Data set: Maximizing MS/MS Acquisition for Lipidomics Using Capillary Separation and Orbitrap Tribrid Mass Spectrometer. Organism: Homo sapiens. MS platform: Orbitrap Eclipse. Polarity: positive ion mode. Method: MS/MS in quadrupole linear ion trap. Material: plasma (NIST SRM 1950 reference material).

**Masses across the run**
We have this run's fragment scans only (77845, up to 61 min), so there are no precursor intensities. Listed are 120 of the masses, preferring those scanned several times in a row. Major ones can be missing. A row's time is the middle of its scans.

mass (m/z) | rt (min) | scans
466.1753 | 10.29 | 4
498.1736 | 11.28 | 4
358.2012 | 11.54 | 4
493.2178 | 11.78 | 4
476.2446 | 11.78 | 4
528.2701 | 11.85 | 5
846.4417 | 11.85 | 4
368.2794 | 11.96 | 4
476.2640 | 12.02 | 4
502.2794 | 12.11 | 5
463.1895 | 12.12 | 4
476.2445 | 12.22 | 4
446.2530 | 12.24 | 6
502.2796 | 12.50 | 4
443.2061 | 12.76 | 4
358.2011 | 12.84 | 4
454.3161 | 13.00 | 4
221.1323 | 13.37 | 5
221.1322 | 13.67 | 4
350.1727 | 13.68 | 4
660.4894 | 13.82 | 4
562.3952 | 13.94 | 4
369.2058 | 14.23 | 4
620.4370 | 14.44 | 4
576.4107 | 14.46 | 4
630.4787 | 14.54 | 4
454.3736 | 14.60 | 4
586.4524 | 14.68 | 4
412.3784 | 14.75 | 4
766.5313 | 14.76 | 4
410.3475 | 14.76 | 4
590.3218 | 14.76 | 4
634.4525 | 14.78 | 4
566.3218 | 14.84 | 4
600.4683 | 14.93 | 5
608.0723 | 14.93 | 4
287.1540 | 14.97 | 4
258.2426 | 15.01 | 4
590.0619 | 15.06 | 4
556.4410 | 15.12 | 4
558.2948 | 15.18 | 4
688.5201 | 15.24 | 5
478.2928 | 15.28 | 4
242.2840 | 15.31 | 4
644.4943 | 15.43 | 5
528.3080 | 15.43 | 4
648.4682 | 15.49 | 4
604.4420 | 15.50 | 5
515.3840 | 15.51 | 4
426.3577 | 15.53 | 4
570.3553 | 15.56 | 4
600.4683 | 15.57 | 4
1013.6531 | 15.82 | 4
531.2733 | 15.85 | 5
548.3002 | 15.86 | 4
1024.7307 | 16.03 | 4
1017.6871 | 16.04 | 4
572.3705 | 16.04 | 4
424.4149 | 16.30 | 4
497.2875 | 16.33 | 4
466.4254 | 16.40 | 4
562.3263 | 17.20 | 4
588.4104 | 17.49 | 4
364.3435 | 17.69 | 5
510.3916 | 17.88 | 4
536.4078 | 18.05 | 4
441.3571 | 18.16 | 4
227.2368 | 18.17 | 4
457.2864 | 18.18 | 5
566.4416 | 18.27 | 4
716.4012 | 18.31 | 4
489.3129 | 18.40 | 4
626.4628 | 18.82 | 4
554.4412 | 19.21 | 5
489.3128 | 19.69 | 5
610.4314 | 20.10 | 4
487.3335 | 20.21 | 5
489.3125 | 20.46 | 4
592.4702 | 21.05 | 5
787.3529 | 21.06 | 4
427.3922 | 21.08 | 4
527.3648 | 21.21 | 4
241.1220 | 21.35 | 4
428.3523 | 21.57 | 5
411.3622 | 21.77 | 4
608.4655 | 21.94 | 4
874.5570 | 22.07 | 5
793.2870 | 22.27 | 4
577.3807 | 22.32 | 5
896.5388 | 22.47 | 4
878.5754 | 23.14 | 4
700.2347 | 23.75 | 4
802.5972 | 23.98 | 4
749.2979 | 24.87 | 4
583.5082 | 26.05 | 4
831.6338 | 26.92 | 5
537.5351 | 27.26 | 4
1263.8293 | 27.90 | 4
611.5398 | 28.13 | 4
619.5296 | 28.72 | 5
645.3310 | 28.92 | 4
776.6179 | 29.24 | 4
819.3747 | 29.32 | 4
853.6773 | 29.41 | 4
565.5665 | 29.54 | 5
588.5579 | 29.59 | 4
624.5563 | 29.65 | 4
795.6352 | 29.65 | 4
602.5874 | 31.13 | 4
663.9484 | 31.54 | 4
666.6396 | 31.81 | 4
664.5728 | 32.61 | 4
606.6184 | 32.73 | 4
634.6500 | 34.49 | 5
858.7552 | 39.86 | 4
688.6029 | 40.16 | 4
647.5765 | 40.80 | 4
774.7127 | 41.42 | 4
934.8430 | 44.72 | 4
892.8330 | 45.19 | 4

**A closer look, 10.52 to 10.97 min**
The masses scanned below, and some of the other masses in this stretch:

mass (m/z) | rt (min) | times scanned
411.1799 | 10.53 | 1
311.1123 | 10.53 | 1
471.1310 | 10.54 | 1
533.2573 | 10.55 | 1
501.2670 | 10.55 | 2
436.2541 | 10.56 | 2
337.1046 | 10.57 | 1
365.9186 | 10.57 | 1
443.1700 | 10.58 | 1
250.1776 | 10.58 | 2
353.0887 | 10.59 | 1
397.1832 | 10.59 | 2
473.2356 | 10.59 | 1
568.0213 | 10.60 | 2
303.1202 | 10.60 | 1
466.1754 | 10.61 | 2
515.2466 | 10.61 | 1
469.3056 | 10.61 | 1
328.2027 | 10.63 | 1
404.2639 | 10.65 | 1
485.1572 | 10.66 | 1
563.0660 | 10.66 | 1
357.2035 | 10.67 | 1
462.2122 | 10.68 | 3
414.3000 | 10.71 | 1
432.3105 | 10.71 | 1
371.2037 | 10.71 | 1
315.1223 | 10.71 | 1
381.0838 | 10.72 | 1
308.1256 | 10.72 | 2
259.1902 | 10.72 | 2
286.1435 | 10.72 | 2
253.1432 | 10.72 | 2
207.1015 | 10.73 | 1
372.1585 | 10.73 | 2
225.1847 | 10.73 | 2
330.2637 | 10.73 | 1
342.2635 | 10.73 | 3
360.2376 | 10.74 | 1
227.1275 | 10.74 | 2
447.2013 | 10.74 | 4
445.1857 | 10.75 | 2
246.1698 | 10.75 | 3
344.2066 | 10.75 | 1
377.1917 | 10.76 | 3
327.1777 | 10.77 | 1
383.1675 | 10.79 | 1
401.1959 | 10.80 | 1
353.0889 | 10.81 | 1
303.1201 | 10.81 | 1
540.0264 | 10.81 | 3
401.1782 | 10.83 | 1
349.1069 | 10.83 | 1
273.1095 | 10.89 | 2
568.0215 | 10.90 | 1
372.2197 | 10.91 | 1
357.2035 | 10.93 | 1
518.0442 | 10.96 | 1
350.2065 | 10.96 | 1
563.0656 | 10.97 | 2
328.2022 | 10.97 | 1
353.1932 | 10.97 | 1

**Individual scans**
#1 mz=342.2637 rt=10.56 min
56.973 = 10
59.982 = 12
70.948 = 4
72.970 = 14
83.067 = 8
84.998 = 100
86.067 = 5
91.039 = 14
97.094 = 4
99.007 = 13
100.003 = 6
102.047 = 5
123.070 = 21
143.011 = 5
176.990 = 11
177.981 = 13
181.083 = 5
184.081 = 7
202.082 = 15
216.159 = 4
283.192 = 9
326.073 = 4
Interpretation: Composition C19H36NO4+; not identified further. A better scan would help confirm this. Much of the strong signal is not assigned to this ion.

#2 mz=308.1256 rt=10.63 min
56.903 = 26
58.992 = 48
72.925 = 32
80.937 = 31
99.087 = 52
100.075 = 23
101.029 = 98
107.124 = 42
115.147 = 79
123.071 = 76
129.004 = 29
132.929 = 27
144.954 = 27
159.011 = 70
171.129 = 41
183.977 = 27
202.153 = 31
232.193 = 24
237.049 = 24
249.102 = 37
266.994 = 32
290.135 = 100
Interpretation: Composition C17H19NNaO3+; not identified further. Another ion of the same compound would help confirm this.

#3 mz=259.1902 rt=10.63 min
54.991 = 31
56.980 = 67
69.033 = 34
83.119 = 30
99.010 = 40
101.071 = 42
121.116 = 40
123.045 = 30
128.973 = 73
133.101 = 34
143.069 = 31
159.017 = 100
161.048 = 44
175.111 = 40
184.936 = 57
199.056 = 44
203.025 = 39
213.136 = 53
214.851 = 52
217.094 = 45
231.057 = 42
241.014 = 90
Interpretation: Best ion formula, uncertain: C14H27O4+. Much of the strong signal is not assigned to this ion.

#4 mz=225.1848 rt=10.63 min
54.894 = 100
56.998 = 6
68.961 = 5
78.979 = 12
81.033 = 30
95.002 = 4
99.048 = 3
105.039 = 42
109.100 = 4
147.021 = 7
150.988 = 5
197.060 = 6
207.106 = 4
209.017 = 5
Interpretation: Best ion formula, uncertain: C14H25O2+.

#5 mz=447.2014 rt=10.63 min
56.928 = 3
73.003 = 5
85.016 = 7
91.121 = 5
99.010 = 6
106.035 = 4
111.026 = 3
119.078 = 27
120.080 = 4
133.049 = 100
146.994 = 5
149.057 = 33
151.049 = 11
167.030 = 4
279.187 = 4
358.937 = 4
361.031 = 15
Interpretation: Likely formula C24H30O8 ([M+H]+, ion C24H31O8+). A better scan would help confirm this. Estimated probability 0.77.
Annotated peaks: 133.049: C5H9O4+

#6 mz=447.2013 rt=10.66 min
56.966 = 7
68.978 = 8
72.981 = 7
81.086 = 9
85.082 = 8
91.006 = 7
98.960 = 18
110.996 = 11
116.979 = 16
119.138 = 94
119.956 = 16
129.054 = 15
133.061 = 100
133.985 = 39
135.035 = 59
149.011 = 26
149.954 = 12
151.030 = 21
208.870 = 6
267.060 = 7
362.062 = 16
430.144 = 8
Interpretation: Best ion formula, uncertain: C24H31O8+. A better scan would help confirm this. Much of the strong signal is not assigned to this ion.

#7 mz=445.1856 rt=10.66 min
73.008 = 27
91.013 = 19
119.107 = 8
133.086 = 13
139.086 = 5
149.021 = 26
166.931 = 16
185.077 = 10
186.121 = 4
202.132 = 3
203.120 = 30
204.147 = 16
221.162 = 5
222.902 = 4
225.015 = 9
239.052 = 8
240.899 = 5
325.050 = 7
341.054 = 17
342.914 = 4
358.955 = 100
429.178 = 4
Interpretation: Reads as siloxane background ion. A better scan would help confirm this. Estimated probability 0.93.

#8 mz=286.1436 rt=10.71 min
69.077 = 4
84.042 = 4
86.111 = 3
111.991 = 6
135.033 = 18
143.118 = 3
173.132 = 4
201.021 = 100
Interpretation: Best ion formula, uncertain: C17H20NO3+. A better scan would help confirm this. Much of the strong signal is not assigned to this ion.

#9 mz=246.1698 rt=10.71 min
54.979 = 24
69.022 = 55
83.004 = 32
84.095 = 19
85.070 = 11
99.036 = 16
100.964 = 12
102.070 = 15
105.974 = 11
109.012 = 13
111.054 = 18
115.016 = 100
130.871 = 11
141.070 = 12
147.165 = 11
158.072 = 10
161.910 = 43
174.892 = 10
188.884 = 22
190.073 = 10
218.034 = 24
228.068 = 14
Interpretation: Formula: undetermined. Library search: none.

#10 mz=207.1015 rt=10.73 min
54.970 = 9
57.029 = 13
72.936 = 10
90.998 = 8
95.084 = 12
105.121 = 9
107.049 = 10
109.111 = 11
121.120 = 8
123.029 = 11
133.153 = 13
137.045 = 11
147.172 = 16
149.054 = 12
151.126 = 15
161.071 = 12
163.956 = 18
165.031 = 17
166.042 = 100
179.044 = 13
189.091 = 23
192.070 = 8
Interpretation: Best ion formula, uncertain: C12H15O3+. Much of the strong signal is not assigned to this ion.

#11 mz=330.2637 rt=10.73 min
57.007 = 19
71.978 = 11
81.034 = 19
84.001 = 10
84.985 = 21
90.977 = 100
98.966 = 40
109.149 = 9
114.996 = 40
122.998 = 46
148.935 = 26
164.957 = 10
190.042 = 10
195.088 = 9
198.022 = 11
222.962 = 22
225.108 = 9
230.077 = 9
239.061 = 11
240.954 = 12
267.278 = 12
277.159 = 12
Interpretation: Best ion formula, uncertain: C18H36NO4+. Much of the strong signal is not assigned to this ion.

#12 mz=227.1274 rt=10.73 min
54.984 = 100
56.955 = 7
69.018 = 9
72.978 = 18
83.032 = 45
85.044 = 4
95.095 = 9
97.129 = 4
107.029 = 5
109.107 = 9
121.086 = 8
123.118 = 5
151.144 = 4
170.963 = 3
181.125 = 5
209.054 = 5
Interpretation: Composition C12H19O4+; not identified further. A better scan would help confirm this. Much of the strong signal is not assigned to this ion.

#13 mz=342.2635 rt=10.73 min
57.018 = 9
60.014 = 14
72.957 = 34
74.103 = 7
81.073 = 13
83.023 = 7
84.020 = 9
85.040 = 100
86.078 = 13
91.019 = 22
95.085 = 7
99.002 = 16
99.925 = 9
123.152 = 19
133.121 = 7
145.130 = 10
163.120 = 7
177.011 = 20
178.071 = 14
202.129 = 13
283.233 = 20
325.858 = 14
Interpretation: Composition C19H36NO4+; not identified further. A better scan would help confirm this. Much of the strong signal is not assigned to this ion.

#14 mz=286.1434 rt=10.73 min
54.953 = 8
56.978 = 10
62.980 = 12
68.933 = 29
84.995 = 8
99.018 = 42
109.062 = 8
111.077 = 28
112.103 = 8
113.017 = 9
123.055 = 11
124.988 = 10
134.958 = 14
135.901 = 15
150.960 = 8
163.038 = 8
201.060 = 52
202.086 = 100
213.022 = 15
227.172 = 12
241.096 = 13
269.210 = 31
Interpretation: Best ion formula, uncertain: C17H20NO3+. Much of the strong signal is not assigned to this ion.

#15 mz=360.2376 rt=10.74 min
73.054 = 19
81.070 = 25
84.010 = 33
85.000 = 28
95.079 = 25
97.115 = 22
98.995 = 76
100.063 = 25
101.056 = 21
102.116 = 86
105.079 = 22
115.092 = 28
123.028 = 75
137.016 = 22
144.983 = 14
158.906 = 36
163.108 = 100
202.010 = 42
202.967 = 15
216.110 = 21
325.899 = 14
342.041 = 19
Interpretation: Formula: undetermined. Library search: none.

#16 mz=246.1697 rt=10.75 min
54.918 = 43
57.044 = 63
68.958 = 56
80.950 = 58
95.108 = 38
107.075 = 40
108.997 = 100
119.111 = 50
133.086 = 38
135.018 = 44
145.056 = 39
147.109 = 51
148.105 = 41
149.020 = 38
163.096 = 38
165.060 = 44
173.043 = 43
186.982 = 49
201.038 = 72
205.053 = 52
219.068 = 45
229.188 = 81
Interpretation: Best ion formula, uncertain: C12H24NO4+. A better scan would help confirm this. Much of the strong signal is not assigned to this ion.

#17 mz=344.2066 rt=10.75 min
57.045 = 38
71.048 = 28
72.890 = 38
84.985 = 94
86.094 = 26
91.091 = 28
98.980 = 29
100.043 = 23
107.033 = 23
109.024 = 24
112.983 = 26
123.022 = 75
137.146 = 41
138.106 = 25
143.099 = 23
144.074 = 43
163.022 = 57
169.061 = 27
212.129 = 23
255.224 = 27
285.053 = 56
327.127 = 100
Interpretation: Formula: undetermined. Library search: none.

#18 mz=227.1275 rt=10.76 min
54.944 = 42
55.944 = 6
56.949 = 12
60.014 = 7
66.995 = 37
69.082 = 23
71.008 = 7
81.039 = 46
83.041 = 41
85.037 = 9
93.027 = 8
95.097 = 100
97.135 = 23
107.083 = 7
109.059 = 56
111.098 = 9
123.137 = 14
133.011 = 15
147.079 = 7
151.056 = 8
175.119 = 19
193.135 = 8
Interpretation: Composition C12H19O4+; not identified further. A better scan would help confirm this. Much of the strong signal is not assigned to this ion.

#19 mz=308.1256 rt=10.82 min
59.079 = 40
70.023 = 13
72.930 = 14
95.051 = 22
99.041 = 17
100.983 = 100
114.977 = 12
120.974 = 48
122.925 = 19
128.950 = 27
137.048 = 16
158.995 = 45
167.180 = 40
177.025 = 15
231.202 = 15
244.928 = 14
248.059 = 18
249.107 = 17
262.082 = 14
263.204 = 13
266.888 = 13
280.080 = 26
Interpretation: Best ion formula, uncertain: C17H19NNaO3+. Another ion of the same compound would help confirm this.

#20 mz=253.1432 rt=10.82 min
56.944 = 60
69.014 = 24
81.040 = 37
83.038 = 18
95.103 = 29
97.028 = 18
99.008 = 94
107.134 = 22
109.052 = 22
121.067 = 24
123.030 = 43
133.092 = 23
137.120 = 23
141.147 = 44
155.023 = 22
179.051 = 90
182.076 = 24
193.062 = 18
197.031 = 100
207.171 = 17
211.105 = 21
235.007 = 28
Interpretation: Formula: undetermined. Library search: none.

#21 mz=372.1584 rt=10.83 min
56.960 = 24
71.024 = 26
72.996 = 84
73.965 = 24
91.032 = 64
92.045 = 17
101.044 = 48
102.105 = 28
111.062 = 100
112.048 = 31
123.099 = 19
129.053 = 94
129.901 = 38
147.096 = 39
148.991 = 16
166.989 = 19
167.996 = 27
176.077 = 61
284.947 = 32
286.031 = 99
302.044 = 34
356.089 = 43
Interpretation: Best ion formula, uncertain: C19H23ClN5O+. Much of the strong signal is not assigned to this ion.

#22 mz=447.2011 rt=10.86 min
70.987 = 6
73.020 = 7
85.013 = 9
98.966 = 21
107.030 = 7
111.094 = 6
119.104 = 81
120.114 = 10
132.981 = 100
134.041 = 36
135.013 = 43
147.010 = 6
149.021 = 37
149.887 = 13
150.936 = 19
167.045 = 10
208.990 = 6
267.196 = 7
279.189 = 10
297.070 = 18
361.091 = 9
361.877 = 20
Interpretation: Best ion formula, uncertain: C24H31O8+. A better scan would help confirm this. Much of the strong signal is not assigned to this ion.

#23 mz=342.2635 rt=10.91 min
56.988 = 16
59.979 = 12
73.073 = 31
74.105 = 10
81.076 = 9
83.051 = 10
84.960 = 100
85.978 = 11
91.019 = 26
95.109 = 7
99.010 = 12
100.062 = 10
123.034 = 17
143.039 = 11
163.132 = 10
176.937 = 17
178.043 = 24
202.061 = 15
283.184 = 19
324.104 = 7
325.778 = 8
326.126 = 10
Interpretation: Composition C19H36NO4+; not identified further. A better scan would help confirm this. Much of the strong signal is not assigned to this ion.

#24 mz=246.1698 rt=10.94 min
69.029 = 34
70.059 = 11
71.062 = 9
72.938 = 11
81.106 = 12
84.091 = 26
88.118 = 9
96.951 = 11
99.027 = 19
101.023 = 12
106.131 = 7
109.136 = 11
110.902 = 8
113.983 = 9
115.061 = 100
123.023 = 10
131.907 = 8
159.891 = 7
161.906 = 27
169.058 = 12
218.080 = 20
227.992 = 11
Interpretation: Best ion formula, uncertain: C12H24NO4+. Much of the strong signal is not assigned to this ion.

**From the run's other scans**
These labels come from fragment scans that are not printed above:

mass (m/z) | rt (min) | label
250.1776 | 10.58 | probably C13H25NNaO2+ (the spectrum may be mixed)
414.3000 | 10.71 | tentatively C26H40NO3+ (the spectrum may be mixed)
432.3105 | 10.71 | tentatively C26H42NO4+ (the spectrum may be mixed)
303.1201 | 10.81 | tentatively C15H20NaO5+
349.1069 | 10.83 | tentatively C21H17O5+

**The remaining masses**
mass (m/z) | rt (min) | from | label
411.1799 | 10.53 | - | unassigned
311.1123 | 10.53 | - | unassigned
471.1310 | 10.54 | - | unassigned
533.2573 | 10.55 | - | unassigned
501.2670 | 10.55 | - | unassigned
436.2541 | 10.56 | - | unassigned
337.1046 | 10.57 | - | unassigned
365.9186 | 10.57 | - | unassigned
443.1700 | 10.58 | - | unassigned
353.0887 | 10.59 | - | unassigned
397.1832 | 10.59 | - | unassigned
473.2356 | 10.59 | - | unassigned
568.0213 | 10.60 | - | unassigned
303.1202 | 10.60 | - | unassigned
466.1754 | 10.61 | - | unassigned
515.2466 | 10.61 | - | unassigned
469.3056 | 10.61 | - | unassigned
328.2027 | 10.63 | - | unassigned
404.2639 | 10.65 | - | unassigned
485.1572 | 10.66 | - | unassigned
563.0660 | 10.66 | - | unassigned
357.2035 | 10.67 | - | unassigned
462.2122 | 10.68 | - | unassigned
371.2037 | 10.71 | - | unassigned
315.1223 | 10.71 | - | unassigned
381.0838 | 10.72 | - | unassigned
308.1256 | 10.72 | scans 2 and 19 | probably C17H19NNaO3+
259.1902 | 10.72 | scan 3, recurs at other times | tentatively C14H27O4+ (the spectrum may be mixed) (perhaps background, or a peak's tail)
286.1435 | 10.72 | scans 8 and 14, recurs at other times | tentatively C17H20NO3+ (the spectrum may be mixed) (perhaps background, or a peak's tail)
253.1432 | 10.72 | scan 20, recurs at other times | unassigned (perhaps background, or a peak's tail)
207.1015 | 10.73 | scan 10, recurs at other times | tentatively C12H15O3+ (the spectrum may be mixed) (perhaps background, or a peak's tail)
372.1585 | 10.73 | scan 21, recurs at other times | tentatively C19H23ClN5O+ (the spectrum may be mixed) (perhaps background, or a peak's tail)
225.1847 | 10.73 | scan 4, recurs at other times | tentatively C14H25O2+ (perhaps background, or a peak's tail)
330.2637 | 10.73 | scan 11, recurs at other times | tentatively C18H36NO4+ (the spectrum may be mixed) (perhaps background, or a peak's tail)
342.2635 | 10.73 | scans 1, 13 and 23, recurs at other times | probably C19H36NO4+ (the spectrum may be mixed) (perhaps background, or a peak's tail)
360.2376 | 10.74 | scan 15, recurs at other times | unassigned (perhaps background, or a peak's tail)
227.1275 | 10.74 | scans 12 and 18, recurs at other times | probably C12H19O4+ (the spectrum may be mixed) (perhaps background, or a peak's tail)
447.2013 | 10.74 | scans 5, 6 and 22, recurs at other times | probably C24H30O8 [M+H]+ (perhaps background, or a peak's tail)
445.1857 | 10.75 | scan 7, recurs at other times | probably a siloxane background ion (perhaps background, or a peak's tail)
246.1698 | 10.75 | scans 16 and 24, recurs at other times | tentatively C12H24NO4+ (the spectrum may be mixed) (perhaps background, or a peak's tail)
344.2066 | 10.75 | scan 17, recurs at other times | unassigned (perhaps background, or a peak's tail)
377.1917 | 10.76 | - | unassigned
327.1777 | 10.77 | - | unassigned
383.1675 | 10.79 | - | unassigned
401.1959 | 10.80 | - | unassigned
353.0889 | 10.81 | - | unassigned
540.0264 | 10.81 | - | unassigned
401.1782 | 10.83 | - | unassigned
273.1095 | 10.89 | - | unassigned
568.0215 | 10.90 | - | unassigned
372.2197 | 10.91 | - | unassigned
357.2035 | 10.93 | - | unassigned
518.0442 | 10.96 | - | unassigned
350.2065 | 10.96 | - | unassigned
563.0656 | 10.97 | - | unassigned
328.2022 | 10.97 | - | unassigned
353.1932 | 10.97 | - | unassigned